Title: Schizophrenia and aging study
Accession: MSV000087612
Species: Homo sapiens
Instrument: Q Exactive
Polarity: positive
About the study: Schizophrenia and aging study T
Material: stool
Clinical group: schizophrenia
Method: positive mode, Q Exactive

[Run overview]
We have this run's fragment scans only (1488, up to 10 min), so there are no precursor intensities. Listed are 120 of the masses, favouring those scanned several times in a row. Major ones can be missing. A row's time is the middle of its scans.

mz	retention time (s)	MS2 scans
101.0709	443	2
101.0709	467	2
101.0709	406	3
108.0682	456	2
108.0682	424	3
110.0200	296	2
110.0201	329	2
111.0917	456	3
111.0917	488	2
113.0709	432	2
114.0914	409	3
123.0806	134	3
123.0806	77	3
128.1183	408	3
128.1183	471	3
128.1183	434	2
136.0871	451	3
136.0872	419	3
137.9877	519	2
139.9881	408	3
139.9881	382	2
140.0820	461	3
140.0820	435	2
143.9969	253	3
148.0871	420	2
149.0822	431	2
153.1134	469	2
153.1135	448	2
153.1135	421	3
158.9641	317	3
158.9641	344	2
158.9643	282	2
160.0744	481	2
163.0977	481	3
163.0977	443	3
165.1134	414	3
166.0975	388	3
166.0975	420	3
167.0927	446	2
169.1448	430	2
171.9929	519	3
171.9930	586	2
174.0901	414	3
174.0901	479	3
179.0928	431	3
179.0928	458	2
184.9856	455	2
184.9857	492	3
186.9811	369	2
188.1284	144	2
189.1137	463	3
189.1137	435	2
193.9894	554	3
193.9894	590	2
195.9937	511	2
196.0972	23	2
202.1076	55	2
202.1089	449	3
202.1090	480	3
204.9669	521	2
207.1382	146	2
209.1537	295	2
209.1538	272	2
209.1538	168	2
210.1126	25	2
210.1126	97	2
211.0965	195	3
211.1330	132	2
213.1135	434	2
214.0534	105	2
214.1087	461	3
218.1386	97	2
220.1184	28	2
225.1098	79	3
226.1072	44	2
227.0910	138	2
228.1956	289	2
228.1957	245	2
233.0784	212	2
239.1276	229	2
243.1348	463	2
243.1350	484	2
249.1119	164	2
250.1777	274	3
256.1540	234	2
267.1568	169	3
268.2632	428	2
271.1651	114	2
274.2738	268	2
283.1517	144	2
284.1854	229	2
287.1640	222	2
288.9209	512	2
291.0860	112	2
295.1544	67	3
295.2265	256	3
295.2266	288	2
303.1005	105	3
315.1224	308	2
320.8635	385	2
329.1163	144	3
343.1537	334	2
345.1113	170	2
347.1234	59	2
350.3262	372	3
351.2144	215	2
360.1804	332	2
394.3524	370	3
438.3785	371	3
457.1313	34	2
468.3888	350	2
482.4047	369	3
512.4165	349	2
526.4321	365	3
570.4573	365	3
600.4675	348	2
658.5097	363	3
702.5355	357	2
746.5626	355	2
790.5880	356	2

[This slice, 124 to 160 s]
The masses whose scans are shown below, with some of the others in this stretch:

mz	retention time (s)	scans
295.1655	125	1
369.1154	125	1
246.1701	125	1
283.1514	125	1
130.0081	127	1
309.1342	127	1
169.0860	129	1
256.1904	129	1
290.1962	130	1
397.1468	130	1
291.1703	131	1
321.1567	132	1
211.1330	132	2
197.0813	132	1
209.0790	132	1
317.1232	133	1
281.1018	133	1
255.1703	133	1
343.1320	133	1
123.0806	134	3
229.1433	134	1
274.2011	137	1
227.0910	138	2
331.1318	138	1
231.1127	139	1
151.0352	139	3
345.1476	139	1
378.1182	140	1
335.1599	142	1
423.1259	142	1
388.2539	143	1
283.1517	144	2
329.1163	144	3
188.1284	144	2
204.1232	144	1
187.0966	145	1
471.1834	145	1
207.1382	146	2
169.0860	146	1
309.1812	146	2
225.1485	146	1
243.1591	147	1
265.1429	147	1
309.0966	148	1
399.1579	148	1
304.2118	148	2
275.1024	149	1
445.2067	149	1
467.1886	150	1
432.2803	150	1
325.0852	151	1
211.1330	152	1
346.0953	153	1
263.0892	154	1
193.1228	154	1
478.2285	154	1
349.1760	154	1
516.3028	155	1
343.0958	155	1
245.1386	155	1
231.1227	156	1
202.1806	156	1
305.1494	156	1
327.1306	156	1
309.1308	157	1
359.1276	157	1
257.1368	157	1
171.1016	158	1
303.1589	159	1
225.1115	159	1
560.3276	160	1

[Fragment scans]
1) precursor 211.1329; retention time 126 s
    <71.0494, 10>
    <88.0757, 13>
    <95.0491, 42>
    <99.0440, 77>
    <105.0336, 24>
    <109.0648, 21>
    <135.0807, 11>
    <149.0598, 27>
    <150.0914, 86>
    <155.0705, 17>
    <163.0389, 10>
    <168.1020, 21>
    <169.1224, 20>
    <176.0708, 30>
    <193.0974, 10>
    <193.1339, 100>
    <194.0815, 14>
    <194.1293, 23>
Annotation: Mass differences fit C2H2O to 169.1224, C4H8 to 155.0705. Likely formula C12H18O3 ([M+H]+, ion C12H19O3+).

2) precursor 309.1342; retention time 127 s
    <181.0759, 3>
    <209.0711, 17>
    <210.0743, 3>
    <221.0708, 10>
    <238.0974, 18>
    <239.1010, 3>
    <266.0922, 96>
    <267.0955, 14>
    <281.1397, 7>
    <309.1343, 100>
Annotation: Likely formula C17H16N4O2 ([M+H]+, ion C17H17N4O2+).

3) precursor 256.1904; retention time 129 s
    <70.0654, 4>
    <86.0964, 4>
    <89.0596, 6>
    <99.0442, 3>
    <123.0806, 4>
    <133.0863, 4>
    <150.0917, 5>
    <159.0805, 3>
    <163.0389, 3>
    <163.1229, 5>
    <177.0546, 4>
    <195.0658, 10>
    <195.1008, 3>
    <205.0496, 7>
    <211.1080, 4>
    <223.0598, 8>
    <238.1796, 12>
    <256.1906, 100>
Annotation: Mass differences fit H2O to 238.1796. Ion formula C14H26NO3+; adduct and structure open. A better scan would help confirm this.

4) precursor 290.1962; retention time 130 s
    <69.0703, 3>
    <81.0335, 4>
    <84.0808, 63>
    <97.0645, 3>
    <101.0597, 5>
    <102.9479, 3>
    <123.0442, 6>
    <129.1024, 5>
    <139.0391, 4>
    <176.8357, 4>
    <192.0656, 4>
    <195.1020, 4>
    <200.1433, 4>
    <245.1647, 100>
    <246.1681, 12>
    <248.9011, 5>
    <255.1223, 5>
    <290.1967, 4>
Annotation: Tentative composition C14H28NO5+. A better scan would help confirm this. Some main peaks are unassigned, so the spectrum may be mixed.

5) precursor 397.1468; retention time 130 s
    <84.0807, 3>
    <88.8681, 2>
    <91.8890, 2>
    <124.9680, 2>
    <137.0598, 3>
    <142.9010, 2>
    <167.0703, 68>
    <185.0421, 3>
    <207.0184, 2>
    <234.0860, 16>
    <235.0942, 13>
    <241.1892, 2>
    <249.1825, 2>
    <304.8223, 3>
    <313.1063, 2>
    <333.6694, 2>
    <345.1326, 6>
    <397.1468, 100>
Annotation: Mass differences fit C6H10O5 to 235.0942. Tentatively Dihydrosyringin, COc1cc(CCCO)cc(OC)c1OC1OC(CO)C(O)C(O)C1O or a related isomer (C17H26O9, [M+Na]+).
Ranked candidates for C17H26O9 [M+Na]+: Dihydrosyringin, COc1cc(CCCO)cc(OC)c1OC1OC(CO)C(O)C(O)C1O: 0.41 | something else: 0.59

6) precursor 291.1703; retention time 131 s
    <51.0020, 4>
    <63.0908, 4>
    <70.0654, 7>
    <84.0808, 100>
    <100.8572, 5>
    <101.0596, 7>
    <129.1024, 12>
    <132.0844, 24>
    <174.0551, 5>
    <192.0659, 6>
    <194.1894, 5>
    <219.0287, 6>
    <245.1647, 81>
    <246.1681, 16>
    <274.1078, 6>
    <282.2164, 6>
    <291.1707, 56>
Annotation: Mass differences fit CH2O2 to 245.1647. Fragment formulas: 245.1647 C15H21N2O+, 129.1024 C6H13N2O+, 84.0808 C5H10N+. Likely formula C16H22N2O3 ([M+H]+, ion C16H23N2O3+).
Ranked candidates for C16H22N2O3 [M+H]+: O=C(O)C(CCc1ccccc1)NC1CCCCNC1=O (in silico): 0.15 | something else: 0.85

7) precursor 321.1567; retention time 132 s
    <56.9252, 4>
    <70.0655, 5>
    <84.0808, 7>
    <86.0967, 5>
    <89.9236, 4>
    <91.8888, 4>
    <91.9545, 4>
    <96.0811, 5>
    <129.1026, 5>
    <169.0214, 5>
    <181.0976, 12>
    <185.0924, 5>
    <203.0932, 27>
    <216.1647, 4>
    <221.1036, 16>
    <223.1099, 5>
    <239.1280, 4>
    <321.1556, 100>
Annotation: Low-mass fragments fit 129.1026 C6H13N2O+, 96.0811 C6H10N+, 86.0967 C5H12N+, 84.0808 C5H10N+, 70.0655 C4H8N+. Formula: undetermined. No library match.

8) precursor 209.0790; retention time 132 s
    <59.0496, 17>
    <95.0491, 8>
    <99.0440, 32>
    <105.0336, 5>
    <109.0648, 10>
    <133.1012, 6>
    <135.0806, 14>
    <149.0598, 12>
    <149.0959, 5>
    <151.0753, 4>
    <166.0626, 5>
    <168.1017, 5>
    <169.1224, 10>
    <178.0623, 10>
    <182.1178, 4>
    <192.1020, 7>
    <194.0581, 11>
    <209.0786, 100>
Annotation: Tentative composition C9H14NaO4+. This spectrum alone may not be enough to confirm it.

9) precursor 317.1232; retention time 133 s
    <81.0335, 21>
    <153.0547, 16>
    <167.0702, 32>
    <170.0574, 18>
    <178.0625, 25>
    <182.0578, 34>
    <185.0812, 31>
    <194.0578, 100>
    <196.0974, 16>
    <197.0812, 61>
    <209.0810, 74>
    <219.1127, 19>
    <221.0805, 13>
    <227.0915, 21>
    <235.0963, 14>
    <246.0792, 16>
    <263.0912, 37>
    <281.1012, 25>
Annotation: Mass differences fit 2 H2O to 281.1012, 3 H2O to 263.0912, C5H8O4 to 185.0812. Low-mass fragments fit 153.0547 C8H9O3+, 81.0335 C5H5O+. Formula: undetermined. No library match.

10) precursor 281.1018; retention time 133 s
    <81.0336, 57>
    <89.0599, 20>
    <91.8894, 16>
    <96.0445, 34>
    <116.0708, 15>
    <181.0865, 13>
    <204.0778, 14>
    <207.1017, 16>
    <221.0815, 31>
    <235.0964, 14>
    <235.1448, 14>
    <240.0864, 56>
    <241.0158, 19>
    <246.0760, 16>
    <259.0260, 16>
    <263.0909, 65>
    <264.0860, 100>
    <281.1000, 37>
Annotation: Mass differences fit H2O to 263.0909, CH2O2 to 235.0964, C2H4O2 to 221.0815, C2H2O3 to 207.1017. Low-mass fragments fit 116.0708 C5H10NO2+, 96.0445 C5H6NO+, 89.0599 C4H9O2+, 81.0336 C5H5O+. Formula: undetermined. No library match.

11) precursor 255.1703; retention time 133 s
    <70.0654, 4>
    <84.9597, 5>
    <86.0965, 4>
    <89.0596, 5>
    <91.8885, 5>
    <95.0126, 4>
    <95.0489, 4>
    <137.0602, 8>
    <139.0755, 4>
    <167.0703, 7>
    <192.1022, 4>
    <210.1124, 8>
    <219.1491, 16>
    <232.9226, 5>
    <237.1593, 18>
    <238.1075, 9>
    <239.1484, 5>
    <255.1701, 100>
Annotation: Mass differences fit H2O to 237.1593, 2 H2O to 219.1491, C2H7N to 210.1124. Ion formula C13H23N2O3+; adduct and structure open. A better scan would help confirm this.

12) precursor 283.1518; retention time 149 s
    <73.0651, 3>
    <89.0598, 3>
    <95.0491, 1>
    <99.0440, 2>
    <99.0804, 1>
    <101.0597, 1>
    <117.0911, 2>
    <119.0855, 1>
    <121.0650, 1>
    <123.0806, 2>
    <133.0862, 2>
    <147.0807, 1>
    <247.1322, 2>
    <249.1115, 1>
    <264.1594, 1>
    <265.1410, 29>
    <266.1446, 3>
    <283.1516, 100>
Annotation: Mass differences fit H2O to 265.1410. Tentative composition C13H24NaO5+. A better scan would help confirm this.

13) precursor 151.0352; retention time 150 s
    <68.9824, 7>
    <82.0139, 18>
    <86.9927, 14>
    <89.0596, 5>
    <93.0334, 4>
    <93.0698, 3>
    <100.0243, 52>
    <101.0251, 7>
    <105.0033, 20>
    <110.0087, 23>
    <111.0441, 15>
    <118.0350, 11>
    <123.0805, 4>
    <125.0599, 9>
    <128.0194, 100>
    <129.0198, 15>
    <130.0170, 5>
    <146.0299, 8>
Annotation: Likely magnesium adduct ion: MgC5H7N2O2+.

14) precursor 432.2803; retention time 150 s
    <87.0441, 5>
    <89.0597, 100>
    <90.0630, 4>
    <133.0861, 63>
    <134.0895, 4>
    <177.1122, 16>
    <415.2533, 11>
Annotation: Mass differences fit NH3 to 415.2533. Assigned ions: 133.0861 C6H13O3+, 89.0597 C4H9O2+. Likely Nonaethylene glycol, OCCOCCOCCOCCOCCOCCOCCOCCOCCO (C18H38O10, [M+NH4]+). Likely class: Organooxygen compounds.
Ranked candidates for C18H38O10 [M+NH4]+: Nonaethylene glycol, OCCOCCOCCOCCOCCOCCOCCOCCOCCO: 0.88 | something else: 0.12

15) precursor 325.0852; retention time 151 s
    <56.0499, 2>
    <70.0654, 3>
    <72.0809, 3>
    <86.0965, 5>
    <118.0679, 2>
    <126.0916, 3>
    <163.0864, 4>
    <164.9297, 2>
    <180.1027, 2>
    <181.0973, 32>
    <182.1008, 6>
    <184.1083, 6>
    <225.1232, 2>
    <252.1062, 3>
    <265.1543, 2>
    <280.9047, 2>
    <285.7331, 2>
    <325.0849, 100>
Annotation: Low-mass fragments fit 163.0864 C9H11N2O+, 126.0916 C7H12NO+, 86.0965 C5H12N+, 72.0809 C4H10N+, 70.0654 C4H8N+. Formula candidates: C14H17N2O5S+ 0.40. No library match.

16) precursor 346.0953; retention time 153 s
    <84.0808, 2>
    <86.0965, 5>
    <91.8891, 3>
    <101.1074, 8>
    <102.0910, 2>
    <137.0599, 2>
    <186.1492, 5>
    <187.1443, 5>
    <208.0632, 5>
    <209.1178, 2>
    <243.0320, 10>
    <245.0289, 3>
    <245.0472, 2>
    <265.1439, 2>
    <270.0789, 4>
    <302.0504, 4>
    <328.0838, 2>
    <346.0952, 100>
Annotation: Low-mass fragments fit 137.0599 C8H9O2+, 102.0910 C5H12NO+, 101.1074 C5H13N2+, 86.0965 C5H12N+, 84.0808 C5H10N+. Formula: undetermined. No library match.

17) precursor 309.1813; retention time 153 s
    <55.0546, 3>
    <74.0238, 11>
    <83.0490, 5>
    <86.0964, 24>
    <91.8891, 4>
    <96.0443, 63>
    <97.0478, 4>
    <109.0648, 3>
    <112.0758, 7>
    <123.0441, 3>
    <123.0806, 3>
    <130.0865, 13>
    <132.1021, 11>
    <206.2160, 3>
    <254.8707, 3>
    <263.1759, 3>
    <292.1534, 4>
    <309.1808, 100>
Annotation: Tentative composition C16H25N2O4+. Likely class: Carboxylic acids and derivatives.

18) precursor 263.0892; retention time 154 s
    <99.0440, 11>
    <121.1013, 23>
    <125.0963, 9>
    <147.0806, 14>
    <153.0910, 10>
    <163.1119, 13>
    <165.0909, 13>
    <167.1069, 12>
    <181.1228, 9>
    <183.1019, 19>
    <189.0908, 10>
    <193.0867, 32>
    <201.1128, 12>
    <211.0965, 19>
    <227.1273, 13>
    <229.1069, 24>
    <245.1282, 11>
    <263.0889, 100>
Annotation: Likely formula C12H16O5 ([M+Na]+, ion C12H16NaO5+).

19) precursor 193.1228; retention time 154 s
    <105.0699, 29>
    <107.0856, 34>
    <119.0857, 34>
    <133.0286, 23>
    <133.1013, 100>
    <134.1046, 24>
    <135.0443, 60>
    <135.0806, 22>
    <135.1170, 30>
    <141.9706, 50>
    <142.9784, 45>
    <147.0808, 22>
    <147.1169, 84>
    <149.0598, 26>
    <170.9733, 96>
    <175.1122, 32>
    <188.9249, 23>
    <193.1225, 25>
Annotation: Mass differences fit H2O to 175.1122, CH2O2 to 147.1169, C2H6O to 147.0808, C2H4O2 to 133.1013. Peaks explained: 175.1122 C12H15O+, 147.1169 C11H15+, 135.0443 C8H7O2+, 133.1013 C10H13+, 119.0857 C9H11+, 107.0856 C8H11+. Likely formula C12H16O2 ([M+H]+, ion C12H17O2+).

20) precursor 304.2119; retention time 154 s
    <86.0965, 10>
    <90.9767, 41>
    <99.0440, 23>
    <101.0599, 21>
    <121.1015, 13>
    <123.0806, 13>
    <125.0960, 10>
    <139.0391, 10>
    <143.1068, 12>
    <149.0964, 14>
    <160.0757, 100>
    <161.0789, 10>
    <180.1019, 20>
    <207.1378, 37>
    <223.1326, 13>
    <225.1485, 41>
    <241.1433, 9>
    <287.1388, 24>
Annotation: Tentative composition C15H30NO5+. A better scan would help confirm this.

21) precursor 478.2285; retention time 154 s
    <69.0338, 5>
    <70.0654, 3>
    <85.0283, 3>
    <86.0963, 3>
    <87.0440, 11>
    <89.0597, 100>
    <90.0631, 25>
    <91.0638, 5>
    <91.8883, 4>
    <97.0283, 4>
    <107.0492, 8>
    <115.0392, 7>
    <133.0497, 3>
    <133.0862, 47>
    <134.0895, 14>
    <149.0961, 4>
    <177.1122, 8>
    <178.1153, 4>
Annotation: Assigned product ions: 133.0862 C6H13O3+, 107.0492 C7H7O+, 89.0597 C4H9O2+, 87.0440 C4H7O2+. Tentatively CC(CCc1ccc(O)cc1)OC1OC(COC2OCC(O)(CO)C2O)C(O)C(O)C1O or a related isomer (C21H32O11, [M+NH4]+).
Ranked candidates for C21H32O11 [M+NH4]+: CC(CCc1ccc(O)cc1)OC1OC(COC2OCC(O)(CO)C2O)C(O)C(O)C1O: 0.20 | something else: 0.80

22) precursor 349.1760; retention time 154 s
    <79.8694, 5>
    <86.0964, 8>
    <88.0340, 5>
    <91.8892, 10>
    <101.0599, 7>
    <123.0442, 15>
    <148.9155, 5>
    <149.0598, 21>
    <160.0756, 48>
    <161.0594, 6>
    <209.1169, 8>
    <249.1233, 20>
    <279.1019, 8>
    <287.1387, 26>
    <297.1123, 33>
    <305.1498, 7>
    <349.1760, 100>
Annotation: Fragment formulas: 287.1387 C16H19N2O3+, 160.0756 C10H10NO+, 149.0598 C9H9O2+. Likely formula C18H24N2O5 ([M+H]+, ion C18H25N2O5+).

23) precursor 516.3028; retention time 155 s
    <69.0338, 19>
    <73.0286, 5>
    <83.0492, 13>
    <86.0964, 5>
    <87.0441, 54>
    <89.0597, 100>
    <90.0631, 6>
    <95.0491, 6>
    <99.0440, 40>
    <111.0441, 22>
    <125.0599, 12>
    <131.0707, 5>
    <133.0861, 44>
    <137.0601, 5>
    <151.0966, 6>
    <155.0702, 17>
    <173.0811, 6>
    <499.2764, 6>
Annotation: Fragments: 133.0861 C6H13O3+, 111.0441 C6H7O2+, 99.0440 C5H7O2+, 89.0597 C4H9O2+, 87.0441 C4H7O2+, 69.0338 C4H5O+. Tentative composition C22H46NO12+.
Ranked candidates for C22H42O12 [M+NH4]+: OCCOCCOCCOCCOC1COC2C(OCCOCCOCCOCCO)COC12: 0.28 | O=C(CCCCC(=O)OCCOCCOCCOCCO)OCCOCCOCCOCCO: 0.06 | OCCOCCOCCOCCOCCOC1COC2C(OCCOCCOCCO)COC12 (in silico): 0.03 | something else: 0.63

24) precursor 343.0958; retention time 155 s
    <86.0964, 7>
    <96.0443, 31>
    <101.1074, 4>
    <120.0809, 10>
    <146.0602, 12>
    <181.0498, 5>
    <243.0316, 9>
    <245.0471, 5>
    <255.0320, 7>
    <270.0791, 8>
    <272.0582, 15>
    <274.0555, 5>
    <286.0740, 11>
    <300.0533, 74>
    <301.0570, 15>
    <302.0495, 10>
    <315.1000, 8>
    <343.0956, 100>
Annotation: Mass differences fit CO to 315.1000. Low-mass fragments fit 120.0809 C8H10N+, 101.1074 C5H13N2+, 96.0443 C5H6NO+, 86.0964 C5H12N+. Formula candidates: C14H19N2O6S+ 0.50. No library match.

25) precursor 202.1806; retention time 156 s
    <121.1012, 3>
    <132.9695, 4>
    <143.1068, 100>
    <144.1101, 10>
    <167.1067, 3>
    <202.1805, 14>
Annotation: Mass differences fit C3H9N to 143.1068. Likely formula C11H24NO2 ([M]+, ion C11H24NO2+).
Ranked candidates for C11H24NO2 [M]+: Hexanoylcholine, CCCCCC(=O)OCC[N+](C)(C)C: 0.18 | 2-(2,3-dimethylbutanoyloxy)ethyl-trimethylazanium, CC(C)C(C)C(=O)OCC[N+](C)(C)C: 0.04 | something else: 0.78

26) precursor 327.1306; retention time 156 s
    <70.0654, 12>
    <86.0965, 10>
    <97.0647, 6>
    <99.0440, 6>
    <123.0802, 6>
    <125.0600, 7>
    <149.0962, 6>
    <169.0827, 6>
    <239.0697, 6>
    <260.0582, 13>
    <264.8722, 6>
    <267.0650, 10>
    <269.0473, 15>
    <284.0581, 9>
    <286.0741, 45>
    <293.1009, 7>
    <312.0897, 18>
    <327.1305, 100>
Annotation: Ion formula C16H20N2NaO4+; adduct and structure open. Another ion of the same compound would help confirm this.

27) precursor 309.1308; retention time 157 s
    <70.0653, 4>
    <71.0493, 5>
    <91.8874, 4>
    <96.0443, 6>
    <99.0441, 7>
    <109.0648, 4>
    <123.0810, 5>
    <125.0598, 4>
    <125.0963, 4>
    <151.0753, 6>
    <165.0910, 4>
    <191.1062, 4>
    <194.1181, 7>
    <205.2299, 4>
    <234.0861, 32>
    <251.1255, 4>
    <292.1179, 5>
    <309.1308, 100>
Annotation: Low-mass fragments fit 165.0910 C10H13O2+, 151.0753 C9H11O2+, 99.0441 C5H7O2+, 96.0443 C5H6NO+, 71.0493 C4H7O+. Formula: undetermined. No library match.

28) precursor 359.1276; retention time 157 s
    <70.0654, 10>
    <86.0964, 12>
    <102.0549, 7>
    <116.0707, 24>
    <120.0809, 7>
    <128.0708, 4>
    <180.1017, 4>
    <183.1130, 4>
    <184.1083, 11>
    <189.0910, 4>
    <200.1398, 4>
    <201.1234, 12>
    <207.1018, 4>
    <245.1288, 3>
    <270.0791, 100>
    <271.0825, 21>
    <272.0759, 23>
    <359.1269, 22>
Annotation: Tentative composition C18H20ClN4O2+. A better scan would help confirm this.

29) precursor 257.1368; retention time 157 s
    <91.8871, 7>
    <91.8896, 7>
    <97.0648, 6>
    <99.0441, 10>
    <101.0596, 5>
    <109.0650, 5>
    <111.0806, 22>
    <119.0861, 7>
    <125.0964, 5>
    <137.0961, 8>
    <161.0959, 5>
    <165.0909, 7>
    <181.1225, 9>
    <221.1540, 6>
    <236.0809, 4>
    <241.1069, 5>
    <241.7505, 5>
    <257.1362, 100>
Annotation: Low-mass fragments fit 137.0961 C9H13O+, 111.0806 C7H11O+, 109.0650 C7H9O+, 99.0441 C5H7O2+, 97.0648 C6H9O+. Formula: undetermined. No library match.

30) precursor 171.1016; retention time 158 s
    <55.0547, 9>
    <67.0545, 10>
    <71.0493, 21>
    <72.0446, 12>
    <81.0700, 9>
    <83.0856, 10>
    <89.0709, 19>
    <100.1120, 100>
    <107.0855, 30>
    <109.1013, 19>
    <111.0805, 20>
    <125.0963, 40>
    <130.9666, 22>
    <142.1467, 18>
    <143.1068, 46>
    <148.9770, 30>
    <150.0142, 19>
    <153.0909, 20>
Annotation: Mass differences fit CO to 143.1068, CH2O2 to 125.0963, C2H4O2 to 111.0805, CH2O2 + H2O to 107.0855. Peaks explained: 143.1068 C8H15O2+, 125.0963 C8H13O+. Likely formula C9H14O3 ([M+H]+, ion C9H15O3+).

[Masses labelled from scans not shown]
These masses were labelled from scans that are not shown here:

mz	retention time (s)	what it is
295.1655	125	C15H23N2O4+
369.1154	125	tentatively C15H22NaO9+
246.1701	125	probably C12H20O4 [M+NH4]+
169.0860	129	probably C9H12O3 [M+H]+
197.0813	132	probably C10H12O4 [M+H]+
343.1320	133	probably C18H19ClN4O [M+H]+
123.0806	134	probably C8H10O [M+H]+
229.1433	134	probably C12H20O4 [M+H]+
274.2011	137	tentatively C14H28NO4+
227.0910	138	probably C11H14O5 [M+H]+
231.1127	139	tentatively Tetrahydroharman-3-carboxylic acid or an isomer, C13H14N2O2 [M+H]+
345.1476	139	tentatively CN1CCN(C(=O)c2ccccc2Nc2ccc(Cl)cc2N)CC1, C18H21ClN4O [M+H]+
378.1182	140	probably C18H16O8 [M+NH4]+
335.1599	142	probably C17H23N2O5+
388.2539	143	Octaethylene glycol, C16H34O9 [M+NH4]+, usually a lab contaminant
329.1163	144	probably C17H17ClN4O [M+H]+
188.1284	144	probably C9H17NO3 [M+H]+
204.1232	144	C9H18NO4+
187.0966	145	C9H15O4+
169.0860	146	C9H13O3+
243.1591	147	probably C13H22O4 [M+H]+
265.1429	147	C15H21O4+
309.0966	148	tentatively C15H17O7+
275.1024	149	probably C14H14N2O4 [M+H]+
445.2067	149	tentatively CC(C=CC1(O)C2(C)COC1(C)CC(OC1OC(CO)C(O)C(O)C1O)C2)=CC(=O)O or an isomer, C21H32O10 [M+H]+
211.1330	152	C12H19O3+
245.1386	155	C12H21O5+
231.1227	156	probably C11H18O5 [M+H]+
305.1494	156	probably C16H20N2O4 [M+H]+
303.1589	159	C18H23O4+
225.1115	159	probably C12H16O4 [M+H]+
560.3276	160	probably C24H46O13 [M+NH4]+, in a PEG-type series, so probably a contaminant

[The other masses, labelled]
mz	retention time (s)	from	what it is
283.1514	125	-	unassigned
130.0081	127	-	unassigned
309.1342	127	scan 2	probably C17H16N4O2 [M+H]+
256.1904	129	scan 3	probably C14H26NO3+
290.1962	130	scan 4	tentatively C14H28NO5+ (the spectrum may be mixed)
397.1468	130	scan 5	tentatively Dihydrosyringin or an isomer, C17H26O9 [M+Na]+
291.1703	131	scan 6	probably C16H22N2O3 [M+H]+
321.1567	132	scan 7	unassigned
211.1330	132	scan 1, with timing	probably [M+H-H2O]+ of the molecule that gives 229.1433 (C12H20O4)
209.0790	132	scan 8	tentatively C9H14NaO4+
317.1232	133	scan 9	unassigned
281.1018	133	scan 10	unassigned
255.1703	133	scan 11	probably C13H23N2O3+
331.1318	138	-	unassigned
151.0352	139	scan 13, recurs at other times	probably a magnesium adduct ion (perhaps background, or a peak's tail)
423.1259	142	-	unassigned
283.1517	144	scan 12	tentatively C13H24NaO5+
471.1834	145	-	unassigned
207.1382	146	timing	probably [M+H-2H2O]+ of the molecule that gives 243.1591 (C13H22O4)
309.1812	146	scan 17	tentatively C16H25N2O4+
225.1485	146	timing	probably [M+H-H2O]+ of the molecule that gives 243.1591 (C13H22O4)
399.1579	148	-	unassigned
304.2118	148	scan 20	tentatively C15H30NO5+
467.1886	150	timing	probably [M+Na]+ of the molecule that gives 445.2067 (C21H32O10)
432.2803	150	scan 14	likely Nonaethylene glycol, C18H38O10 [M+NH4]+, usually a lab contaminant
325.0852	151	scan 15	unassigned
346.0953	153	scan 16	unassigned
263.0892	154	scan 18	probably C12H16O5 [M+Na]+
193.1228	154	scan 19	probably C12H16O2 [M+H]+
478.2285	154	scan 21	tentatively CC(CCc1ccc(O)cc1)OC1OC(COC2OCC(O)(CO)C2O)C(O)C(O)C1O or an isomer, C21H32O11 [M+NH4]+
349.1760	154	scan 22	probably C18H24N2O5 [M+H]+
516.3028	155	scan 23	tentatively C22H46NO12+, in a PEG-type series, so probably a contaminant
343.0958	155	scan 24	unassigned
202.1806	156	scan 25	probably C11H24NO2 [M]+
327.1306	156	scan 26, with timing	probably [M+Na]+ of the molecule that gives 305.1494 (C16H20N2O4)
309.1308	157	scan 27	unassigned
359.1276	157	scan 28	tentatively C18H20ClN4O2+
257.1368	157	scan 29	unassigned
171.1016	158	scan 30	probably C9H14O3 [M+H]+

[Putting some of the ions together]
- At 134 s, 2 masses probably come from one molecule, C12H20O4: 229.1433 [M+H]+ and 211.1330 [M+H-H2O]+.
- At 147 s, 3 masses probably come from one molecule, C13H22O4: 243.1591 [M+H]+, 225.1485 [M+H-H2O]+ and 207.1382 [M+H-2H2O]+.
- At 149 s, 2 masses probably come from one molecule, tentatively CC(C=CC1(O)C2(C)COC1(C)CC(OC1OC(CO)C(O)C(O)C1O)C2)=CC(=O)O or an isomer (C21H32O10): 445.2067 [M+H]+ and 467.1886 [M+Na]+.
- At 156 s, 2 masses probably come from one molecule, C16H20N2O4: 305.1494 [M+H]+ and 327.1306 [M+Na]+.